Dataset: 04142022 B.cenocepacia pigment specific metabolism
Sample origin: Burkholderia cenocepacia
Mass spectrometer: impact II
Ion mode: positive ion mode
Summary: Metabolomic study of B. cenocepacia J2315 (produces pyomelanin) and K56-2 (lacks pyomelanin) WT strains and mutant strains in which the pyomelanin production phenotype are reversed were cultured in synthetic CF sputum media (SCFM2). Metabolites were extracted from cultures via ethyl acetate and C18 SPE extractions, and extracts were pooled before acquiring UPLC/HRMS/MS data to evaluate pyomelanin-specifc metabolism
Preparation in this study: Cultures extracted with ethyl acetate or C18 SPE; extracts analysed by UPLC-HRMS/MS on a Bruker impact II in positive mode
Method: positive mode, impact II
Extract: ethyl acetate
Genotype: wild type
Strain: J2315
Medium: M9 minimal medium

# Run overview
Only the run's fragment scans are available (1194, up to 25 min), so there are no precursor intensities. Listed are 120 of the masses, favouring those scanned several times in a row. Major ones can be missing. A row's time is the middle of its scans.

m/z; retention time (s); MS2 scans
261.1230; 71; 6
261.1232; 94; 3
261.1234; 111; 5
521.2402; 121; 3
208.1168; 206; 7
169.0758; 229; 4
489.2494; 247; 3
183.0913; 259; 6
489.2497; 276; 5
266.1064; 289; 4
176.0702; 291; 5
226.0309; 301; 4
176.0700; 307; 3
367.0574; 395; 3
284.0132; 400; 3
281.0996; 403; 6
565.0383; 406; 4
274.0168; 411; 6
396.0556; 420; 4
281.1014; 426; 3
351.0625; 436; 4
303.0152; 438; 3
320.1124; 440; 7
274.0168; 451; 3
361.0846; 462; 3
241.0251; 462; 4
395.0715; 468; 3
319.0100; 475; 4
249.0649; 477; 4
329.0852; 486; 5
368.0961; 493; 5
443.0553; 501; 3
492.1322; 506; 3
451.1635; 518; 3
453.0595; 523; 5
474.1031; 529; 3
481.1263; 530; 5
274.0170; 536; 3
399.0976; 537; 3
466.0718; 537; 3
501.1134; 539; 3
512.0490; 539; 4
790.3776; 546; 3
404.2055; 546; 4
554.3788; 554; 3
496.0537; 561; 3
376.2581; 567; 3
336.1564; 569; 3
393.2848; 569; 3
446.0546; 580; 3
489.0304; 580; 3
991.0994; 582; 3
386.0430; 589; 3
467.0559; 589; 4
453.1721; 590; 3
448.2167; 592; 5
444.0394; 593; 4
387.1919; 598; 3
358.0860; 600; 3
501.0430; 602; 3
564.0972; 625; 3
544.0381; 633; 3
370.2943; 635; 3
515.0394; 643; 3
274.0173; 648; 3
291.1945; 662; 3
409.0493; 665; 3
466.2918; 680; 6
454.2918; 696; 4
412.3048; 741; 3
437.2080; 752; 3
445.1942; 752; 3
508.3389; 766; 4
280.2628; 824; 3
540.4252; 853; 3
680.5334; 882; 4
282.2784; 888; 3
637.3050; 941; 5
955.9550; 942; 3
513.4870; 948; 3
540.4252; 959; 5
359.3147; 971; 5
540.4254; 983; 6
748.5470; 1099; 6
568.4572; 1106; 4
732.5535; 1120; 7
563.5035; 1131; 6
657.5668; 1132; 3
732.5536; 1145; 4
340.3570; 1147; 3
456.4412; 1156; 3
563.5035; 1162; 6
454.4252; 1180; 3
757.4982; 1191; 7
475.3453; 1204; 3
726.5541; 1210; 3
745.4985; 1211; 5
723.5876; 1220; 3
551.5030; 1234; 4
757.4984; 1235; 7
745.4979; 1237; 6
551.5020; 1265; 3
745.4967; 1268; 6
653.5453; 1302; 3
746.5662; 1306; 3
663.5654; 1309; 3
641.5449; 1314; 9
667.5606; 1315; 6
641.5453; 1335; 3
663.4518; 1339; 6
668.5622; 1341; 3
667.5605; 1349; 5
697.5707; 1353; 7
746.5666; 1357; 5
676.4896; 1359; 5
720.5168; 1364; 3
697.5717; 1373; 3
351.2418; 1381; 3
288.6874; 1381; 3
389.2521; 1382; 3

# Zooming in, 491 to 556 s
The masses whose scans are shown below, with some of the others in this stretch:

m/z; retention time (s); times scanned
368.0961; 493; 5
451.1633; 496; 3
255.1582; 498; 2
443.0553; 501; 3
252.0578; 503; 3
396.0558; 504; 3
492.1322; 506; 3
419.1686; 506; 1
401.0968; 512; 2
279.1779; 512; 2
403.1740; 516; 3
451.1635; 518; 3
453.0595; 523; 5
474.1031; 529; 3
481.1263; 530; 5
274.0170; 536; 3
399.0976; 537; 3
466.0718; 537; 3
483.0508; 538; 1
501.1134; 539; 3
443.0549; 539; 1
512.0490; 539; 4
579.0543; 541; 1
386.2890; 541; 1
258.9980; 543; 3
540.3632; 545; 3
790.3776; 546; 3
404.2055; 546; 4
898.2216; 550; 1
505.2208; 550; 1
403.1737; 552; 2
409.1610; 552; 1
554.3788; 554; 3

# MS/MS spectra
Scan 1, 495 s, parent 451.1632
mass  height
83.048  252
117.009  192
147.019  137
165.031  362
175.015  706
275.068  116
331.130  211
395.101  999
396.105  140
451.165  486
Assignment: Best ion formula, uncertain: C19H33O8P2+.
Annotated peaks: 83.048: C5H7O+ | 147.019: C5H8O3P+ | 165.031: C5H10O4P+ | 175.015: C6H8O4P+ | 395.101: C15H25O8P2+ (loss of C4H8) | 451.165: C19H33O8P2+ precursor

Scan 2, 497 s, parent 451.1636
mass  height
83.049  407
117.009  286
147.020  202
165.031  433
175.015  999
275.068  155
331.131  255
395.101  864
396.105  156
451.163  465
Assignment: Best ion formula, uncertain: C19H33O8P2+.
Annotated peaks: 83.049: C5H7O+ | 147.020: C5H8O3P+ | 165.031: C5H10O4P+ | 175.015: C6H8O4P+ | 395.101: C15H25O8P2+ (loss of C4H8) | 451.163: C19H33O8P2+ precursor

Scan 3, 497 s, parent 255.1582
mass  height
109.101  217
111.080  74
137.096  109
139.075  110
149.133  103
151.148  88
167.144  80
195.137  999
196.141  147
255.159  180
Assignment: C14H23O4+; most likely C14H22O4 as [M+H]+. No structure assigned.
Annotated peaks: 109.101: C8H13+ | 111.080: C7H11O+ | 137.096: C9H13O+ | 139.075: C8H11O2+ | 149.133: C11H17+ | 151.148: C11H19+ | 195.137: C12H19O2+ (loss of C2H4O2) | 255.159: C14H23O4+ precursor

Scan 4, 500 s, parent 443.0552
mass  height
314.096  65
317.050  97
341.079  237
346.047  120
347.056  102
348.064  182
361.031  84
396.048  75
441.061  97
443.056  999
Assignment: Ranked ion formulas (unconfirmed): C17H16FN2O9S+, score 0.20.

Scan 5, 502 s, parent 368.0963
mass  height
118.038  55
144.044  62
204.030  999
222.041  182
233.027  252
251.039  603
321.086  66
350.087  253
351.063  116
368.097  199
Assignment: Ranked ion formulas (unconfirmed): C17H22NO4S2+, score 0.11.

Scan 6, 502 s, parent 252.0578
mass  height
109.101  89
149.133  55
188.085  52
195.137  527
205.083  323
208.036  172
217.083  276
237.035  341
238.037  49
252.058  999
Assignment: No annotation.

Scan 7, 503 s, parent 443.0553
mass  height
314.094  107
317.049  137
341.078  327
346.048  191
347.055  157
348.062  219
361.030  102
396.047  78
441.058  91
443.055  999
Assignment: Best formula C15H10ClF3N8O3 as [M+H]+; not identified further.
Annotated peaks: 314.094: C14H10F2N7+ | 341.078: C15H10FN6O3+ | 346.048: C13H6F2N7O3+ (loss of C2H5ClFN) | 348.062: C13H11ClN7O3+ (loss of C2F3N) | 361.030: C13H9ClF3N4O3+ (loss of C2H2N4) | 396.047: C14H8ClF3N8O+• | 443.055: C15H11ClF3N8O3+ precursor

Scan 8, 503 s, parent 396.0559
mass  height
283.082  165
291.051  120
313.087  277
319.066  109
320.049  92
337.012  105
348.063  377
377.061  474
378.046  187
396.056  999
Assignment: Mass differences fit H2O to 378.046.

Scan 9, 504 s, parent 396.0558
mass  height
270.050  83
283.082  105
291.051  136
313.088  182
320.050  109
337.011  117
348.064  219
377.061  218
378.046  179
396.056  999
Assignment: Mass differences fit H2O to 378.046.

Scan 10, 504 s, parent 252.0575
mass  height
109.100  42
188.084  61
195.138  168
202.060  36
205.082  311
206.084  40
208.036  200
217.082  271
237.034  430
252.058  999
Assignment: Unassigned.

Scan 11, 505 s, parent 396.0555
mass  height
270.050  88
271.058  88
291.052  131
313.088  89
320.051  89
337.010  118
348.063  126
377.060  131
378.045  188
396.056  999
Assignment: Mass differences fit H2O to 378.045.

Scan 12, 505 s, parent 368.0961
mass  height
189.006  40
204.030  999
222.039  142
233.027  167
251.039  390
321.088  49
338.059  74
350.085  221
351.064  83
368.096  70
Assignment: Mass differences fit H2O to 350.085, C6H10O4 to 222.039.

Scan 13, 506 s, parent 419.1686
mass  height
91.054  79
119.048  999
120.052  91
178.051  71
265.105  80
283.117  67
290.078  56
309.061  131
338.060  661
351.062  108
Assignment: Best ion formula, uncertain: C22H27O8+.
Annotated peaks: 91.054: C7H7+ | 119.048: C8H7O+ | 265.105: C14H17O5+ | 283.117: C14H19O6+ | 309.061: C14H13O8+

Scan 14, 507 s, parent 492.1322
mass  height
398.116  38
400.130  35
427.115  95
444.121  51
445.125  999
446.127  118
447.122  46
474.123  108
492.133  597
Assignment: Best formula C25H14FN9O2 as [M+H]+; not identified further.
Annotated peaks: 444.121: C25H14N7O2+ (loss of HFN2) | 445.125: C25H15N7O2+• | 474.123: C25H13FN9O+ (loss of H2O) | 492.133: C25H15FN9O2+ precursor

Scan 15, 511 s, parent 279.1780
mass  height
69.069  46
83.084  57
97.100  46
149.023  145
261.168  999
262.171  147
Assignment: C13H27O6+ fits the precursor's mass; [M+H]+ of C13H26O6. Structure not assigned.
Annotated peaks: 69.069: C5H9+ | 83.084: C6H11+ | 97.100: C7H13+ | 261.168: C13H25O5+ (loss of H2O)

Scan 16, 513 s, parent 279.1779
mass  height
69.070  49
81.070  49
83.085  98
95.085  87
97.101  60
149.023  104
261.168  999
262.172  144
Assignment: Mass differences fit H2O to 261.168. Ranked ion formulas (unconfirmed): C13H27O6+, score 0.89. Top candidate: [M+H]+ of C13H26O6. Under C13H27O6+: assigned ions: 261.168 C13H25O5+, 97.101 C7H13+, 95.085 C7H11+, 83.085 C6H11+, 81.070 C6H9+, 69.070 C5H9+.

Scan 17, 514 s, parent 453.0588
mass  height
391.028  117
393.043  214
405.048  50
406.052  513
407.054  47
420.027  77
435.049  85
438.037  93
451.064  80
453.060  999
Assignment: Mass differences fit H2O to 435.049.

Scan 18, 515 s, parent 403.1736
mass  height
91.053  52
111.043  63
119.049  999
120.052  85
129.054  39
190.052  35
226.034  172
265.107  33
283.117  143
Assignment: C22H27O7+; most likely C22H26O7 as [M+H]+. No structure assigned. Likely class: Benzene and substituted derivatives.
Possible structures for C22H26O7 [M+H]+ (probability): Cc1ccc(C2OC3COC(c4ccc(CO)cc4)OC3C(C(O)CO)O2)cc1 (in silico): 0.06 | Cc1ccc(C2OCC3OC(c4ccc(CO)cc4)OC(C(O)CO)C3O2)cc1 (in silico): 0.04 | Cc1ccc(C(=O)OCC(O)C(O)C(O)C2COC(c3ccc(C)cc3)O2)cc1 (in silico): 0.04 | other: 0.86
Annotated peaks: 91.053: C7H7+ | 111.043: C6H7O2+ | 119.049: C8H7O+ | 283.117: C14H19O6+

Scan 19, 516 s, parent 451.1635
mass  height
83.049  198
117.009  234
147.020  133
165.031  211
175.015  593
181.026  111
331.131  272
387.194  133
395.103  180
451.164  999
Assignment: Best ion formula, uncertain: C19H33O8P2+.
Annotated peaks: 83.049: C5H7O+ | 147.020: C5H8O3P+ | 165.031: C5H10O4P+ | 175.015: C6H8O4P+ | 181.026: C5H10O5P+ | 395.103: C15H25O8P2+ (loss of C4H8) | 451.164: C19H33O8P2+ precursor

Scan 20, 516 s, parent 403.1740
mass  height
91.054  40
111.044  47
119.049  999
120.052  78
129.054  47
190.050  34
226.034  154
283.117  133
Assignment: C22H27O7+; most likely C22H26O7 as [M+H]+. No structure assigned.
Annotated peaks: 91.054: C7H7+ | 111.044: C6H7O2+ | 119.049: C8H7O+ | 129.054: C6H9O3+ | 283.117: C14H19O6+

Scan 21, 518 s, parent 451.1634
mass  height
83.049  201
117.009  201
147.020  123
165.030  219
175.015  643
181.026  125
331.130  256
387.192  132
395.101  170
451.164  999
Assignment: Best ion formula, uncertain: C19H33O8P2+.
Annotated peaks: 83.049: C5H7O+ | 147.020: C5H8O3P+ | 165.030: C5H10O4P+ | 175.015: C6H8O4P+ | 181.026: C5H10O5P+ | 395.101: C15H25O8P2+ (loss of C4H8) | 451.164: C19H33O8P2+ precursor

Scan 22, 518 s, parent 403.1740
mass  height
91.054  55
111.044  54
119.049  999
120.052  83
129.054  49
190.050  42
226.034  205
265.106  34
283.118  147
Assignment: C22H27O7+; most likely C22H26O7 as [M+H]+. No structure assigned. Likely class: Benzene and substituted derivatives.
Annotated peaks: 91.054: C7H7+ | 111.044: C6H7O2+ | 119.049: C8H7O+ | 129.054: C6H9O3+ | 283.118: C14H19O6+

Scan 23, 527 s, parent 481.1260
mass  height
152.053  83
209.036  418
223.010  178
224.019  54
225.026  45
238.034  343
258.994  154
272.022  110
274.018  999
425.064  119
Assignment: Mass differences fit C4H8 to 425.064. Ranked ion formulas (unconfirmed): C21H25N2O9S+, score 0.15.

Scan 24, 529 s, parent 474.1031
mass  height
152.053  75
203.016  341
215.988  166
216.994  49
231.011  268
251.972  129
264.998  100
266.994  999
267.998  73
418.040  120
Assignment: Mass differences fit C4H8 to 418.040. Ranked ion formulas (unconfirmed): C23H24NO6S2+, score 0.29.

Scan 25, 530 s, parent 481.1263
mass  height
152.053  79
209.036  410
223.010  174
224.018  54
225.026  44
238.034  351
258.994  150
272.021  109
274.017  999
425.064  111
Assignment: Mass differences fit C4H8 to 425.064. Ranked ion formulas (unconfirmed): C21H25N2O9S+, score 0.13.

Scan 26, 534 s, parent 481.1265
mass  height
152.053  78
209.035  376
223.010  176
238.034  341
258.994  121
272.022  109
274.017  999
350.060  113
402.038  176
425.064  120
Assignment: Mass differences fit C4H8 to 425.064. Ranked ion formulas (unconfirmed): C21H25N2O9S+, score 0.13.

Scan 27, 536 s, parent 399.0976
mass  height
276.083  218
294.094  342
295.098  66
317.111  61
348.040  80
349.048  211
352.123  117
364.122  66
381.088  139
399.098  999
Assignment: Ion C18H18F3N2O3S+; neutral C18H17F3N2O3S, RDBE 10; structure open.
Annotated peaks: 348.040: C18H11F3O2S+• | 381.088: C18H16F3N2O2S+ (loss of H2O) | 399.098: C18H18F3N2O3S+ precursor

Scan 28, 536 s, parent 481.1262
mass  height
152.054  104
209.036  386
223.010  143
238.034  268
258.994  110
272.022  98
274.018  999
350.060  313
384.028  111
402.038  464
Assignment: Ranked ion formulas (unconfirmed): C21H25N2O9S+, score 0.15.

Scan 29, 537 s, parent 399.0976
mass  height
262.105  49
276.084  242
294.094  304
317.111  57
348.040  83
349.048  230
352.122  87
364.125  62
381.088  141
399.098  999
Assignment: Ion C18H18F3N2O3S+; neutral C18H17F3N2O3S, RDBE 10; structure open.
Annotated peaks: 348.040: C18H11F3O2S+• | 381.088: C18H16F3N2O2S+ (loss of H2O) | 399.098: C18H18F3N2O3S+ precursor

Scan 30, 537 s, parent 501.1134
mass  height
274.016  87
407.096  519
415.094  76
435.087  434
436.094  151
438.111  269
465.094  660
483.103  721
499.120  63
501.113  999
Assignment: Mass differences fit H2O to 483.103, 2 H2O to 465.094. Ranked ion formulas (unconfirmed): C21H21ClF3N4O5+, score 0.16.

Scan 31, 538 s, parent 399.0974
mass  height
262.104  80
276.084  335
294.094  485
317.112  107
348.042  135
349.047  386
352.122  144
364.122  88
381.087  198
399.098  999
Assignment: Best formula C18H17F3N2O3S as [M+H]+; not identified further.
Annotated peaks: 348.042: C18H11F3O2S+• | 381.087: C18H16F3N2O2S+ (loss of H2O) | 399.098: C18H18F3N2O3S+ precursor

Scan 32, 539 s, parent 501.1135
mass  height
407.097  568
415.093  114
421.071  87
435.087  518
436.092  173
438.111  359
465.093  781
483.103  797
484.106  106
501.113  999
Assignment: Mass differences fit H2O to 483.103, 2 H2O to 465.093. Ranked ion formulas (unconfirmed): C30H15F2N4O2+, score 0.23; C23H20F2N4O5P+, score 0.08.

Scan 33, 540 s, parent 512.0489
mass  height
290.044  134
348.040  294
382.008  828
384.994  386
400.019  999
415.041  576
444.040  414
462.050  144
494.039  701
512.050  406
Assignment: Mass differences fit H2O to 494.039. Ranked ion formulas (unconfirmed): C25H16NNaO8P+, score 0.19.

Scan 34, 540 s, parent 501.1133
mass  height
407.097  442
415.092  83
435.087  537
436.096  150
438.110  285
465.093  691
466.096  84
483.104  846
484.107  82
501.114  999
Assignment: Mass differences fit H2O to 483.104, 2 H2O to 465.093.

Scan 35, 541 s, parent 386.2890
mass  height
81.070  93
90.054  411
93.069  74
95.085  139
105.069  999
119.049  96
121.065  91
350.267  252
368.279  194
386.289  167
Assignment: C21H40NO5+; most likely C21H39NO5 as [M+H]+. No structure assigned.
Annotated peaks: 81.070: C6H9+ | 90.054: C3H8NO2+ | 93.069: C7H9+ | 95.085: C7H11+ | 105.069: C8H9+ | 119.049: C8H7O+ | 121.065: C8H9O+ | 350.267: C21H36NO3+ (loss of 2 H2O) | 368.279: C21H38NO4+ (loss of H2O) | 386.289: C21H40NO5+ precursor

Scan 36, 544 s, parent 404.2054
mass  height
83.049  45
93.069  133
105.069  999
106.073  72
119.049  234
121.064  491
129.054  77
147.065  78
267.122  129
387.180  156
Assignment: C22H30NO6+; most likely C22H26O6 as [M+NH4]+. No structure assigned.
Possible structures for C22H26O6 [M+NH4]+ (probability): Cc1ccc(C2OC3COC(c4ccc(C)cc4)OC3C(C(O)CO)O2)cc1: 0.47 | Cc1cccc(C2OC3COC(c4cccc(C)c4)OC3C(C(O)CO)O2)c1: 0.06 | Cc1ccccc1C1OC2COC(c3ccccc3C)OC2C(C(O)CO)O1: 0.05 | Cc1ccc(C2OCC(C3OC(c4ccc(C)cc4)OC3C(O)CO)O2)cc1: 0.04 | other: 0.38
Annotated peaks: 83.049: C5H7O+ | 93.069: C7H9+ | 105.069: C8H9+ | 119.049: C8H7O+ | 121.064: C8H9O+ | 129.054: C6H9O3+ | 147.065: C6H11O4+ | 267.122: C14H19O5+ | 387.180: C22H27O6+ (loss of NH3)

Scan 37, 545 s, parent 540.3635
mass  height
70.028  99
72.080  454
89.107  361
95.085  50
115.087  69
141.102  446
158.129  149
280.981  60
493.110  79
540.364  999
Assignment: Low-mass fragments fit 115.087 C5H11N2O+, 95.085 C7H11+, 89.107 C4H13N2+, 72.080 C4H10N+, 70.028 C3H4NO+. Ranked ion formulas (unconfirmed): C28H50N3O7+, score 0.30.

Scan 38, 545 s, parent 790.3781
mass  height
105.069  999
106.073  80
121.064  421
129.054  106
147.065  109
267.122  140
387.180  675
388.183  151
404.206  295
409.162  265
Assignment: Elutes with scan 36, and together they fit one molecule, C22H26O6, as [M+NH4]+ there and [2M+NH4]+ here. So this ion is probably C44H56NO12+.
Annotated peaks: 105.069: C8H9+ | 121.064: C8H9O+ | 129.054: C6H9O3+ | 147.065: C6H11O4+ | 267.122: C14H19O5+ | 387.180: C22H27O6+ | 404.206: C22H30NO6+ | 409.162: C24H25O6+

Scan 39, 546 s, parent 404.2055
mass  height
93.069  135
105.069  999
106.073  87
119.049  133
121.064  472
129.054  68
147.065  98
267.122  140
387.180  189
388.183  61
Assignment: C22H30NO6+; most likely C22H26O6 as [M+NH4]+. No structure assigned.
Possible structures for C22H26O6 [M+NH4]+ (probability): Cc1ccc(C2OC3COC(c4ccc(C)cc4)OC3C(C(O)CO)O2)cc1: 0.47 | Cc1cccc(C2OC3COC(c4cccc(C)c4)OC3C(C(O)CO)O2)c1: 0.06 | Cc1ccccc1C1OC2COC(c3ccccc3C)OC2C(C(O)CO)O1: 0.05 | Cc1ccc(C2OCC(C3OC(c4ccc(C)cc4)OC3C(O)CO)O2)cc1: 0.04 | other: 0.38
Annotated peaks: 93.069: C7H9+ | 105.069: C8H9+ | 119.049: C8H7O+ | 121.064: C8H9O+ | 129.054: C6H9O3+ | 147.065: C6H11O4+ | 267.122: C14H19O5+ | 387.180: C22H27O6+ (loss of NH3)

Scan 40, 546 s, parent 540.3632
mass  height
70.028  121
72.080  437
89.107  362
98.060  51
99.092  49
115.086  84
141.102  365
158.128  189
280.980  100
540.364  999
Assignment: Low-mass fragments fit 158.128 C7H16N3O+, 115.086 C5H11N2O+, 99.092 C5H11N2+, 89.107 C4H13N2+, 72.080 C4H10N+, 70.028 C3H4NO+. Ranked ion formulas (unconfirmed): C28H50N3O7+, score 0.28.

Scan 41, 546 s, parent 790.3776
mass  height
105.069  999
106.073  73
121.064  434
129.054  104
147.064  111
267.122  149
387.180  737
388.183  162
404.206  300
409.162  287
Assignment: Comes out with scan 36, and the two masses fit one molecule, C22H26O6, as [M+NH4]+ there and [2M+NH4]+ here. So this ion is probably C44H56NO12+.
Annotated peaks: 105.069: C8H9+ | 121.064: C8H9O+ | 129.054: C6H9O3+ | 147.064: C6H11O4+ | 267.122: C14H19O5+ | 387.180: C22H27O6+ | 404.206: C22H30NO6+ | 409.162: C24H25O6+

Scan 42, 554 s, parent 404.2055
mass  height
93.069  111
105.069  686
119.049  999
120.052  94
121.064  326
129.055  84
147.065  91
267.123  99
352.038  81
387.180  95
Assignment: C22H30NO6+; most likely C22H26O6 as [M+NH4]+. No structure assigned.
Possible structures for C22H26O6 [M+NH4]+ (probability): Cc1ccc(C2OC3COC(c4ccc(C)cc4)OC3C(C(O)CO)O2)cc1: 0.44 | Cc1ccc(C2OCC(C(O)C(O)C3COC(c4ccc(C)cc4)O3)O2)cc1: 0.07 | Cc1ccc(C2OCC(C3OC(c4ccc(C)cc4)OC3C(O)CO)O2)cc1: 0.04 | Cc1cccc(C2OC3COC(c4cccc(C)c4)OC3C(C(O)CO)O2)c1: 0.03 | other: 0.42
Annotated peaks: 93.069: C7H9+ | 105.069: C8H9+ | 119.049: C8H7O+ | 121.064: C8H9O+ | 129.055: C6H9O3+ | 147.065: C6H11O4+ | 267.123: C14H19O5+ | 387.180: C22H27O6+ (loss of NH3)

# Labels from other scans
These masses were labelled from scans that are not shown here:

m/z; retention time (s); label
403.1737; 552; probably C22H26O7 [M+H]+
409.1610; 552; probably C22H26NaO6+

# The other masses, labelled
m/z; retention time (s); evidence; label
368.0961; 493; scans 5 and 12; unassigned
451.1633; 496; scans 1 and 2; tentatively C19H33O8P2+
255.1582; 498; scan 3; probably C14H22O4 [M+H]+
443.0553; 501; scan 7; probably C15H10ClF3N8O3 [M+H]+
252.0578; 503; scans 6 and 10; unassigned
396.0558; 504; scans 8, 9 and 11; unassigned
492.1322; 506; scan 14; probably C25H14FN9O2 [M+H]+
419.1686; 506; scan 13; tentatively C22H27O8+
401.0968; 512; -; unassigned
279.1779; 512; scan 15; probably C13H26O6 [M+H]+
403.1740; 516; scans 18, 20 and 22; probably C22H26O7 [M+H]+
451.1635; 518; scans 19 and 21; tentatively C19H33O8P2+
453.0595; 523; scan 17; unassigned
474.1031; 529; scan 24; unassigned
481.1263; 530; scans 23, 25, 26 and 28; unassigned
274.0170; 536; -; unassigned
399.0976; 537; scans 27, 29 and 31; probably C18H17F3N2O3S [M+H]+
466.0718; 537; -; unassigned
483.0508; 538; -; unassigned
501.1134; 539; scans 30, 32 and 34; unassigned
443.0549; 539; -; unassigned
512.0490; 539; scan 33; unassigned
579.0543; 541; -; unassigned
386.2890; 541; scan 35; probably C21H39NO5 [M+H]+
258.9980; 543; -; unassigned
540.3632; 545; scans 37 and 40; unassigned
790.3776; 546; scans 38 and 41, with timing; probably [2M+NH4]+ of the molecule that gives 404.2055 (C22H26O6)
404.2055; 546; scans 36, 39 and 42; probably C22H26O6 [M+NH4]+
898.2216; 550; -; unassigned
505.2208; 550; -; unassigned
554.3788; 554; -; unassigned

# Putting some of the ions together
- At 546 s, 2 masses probably come from one molecule, C22H26O6: 404.2055 [M+NH4]+ and 790.3776 [2M+NH4]+.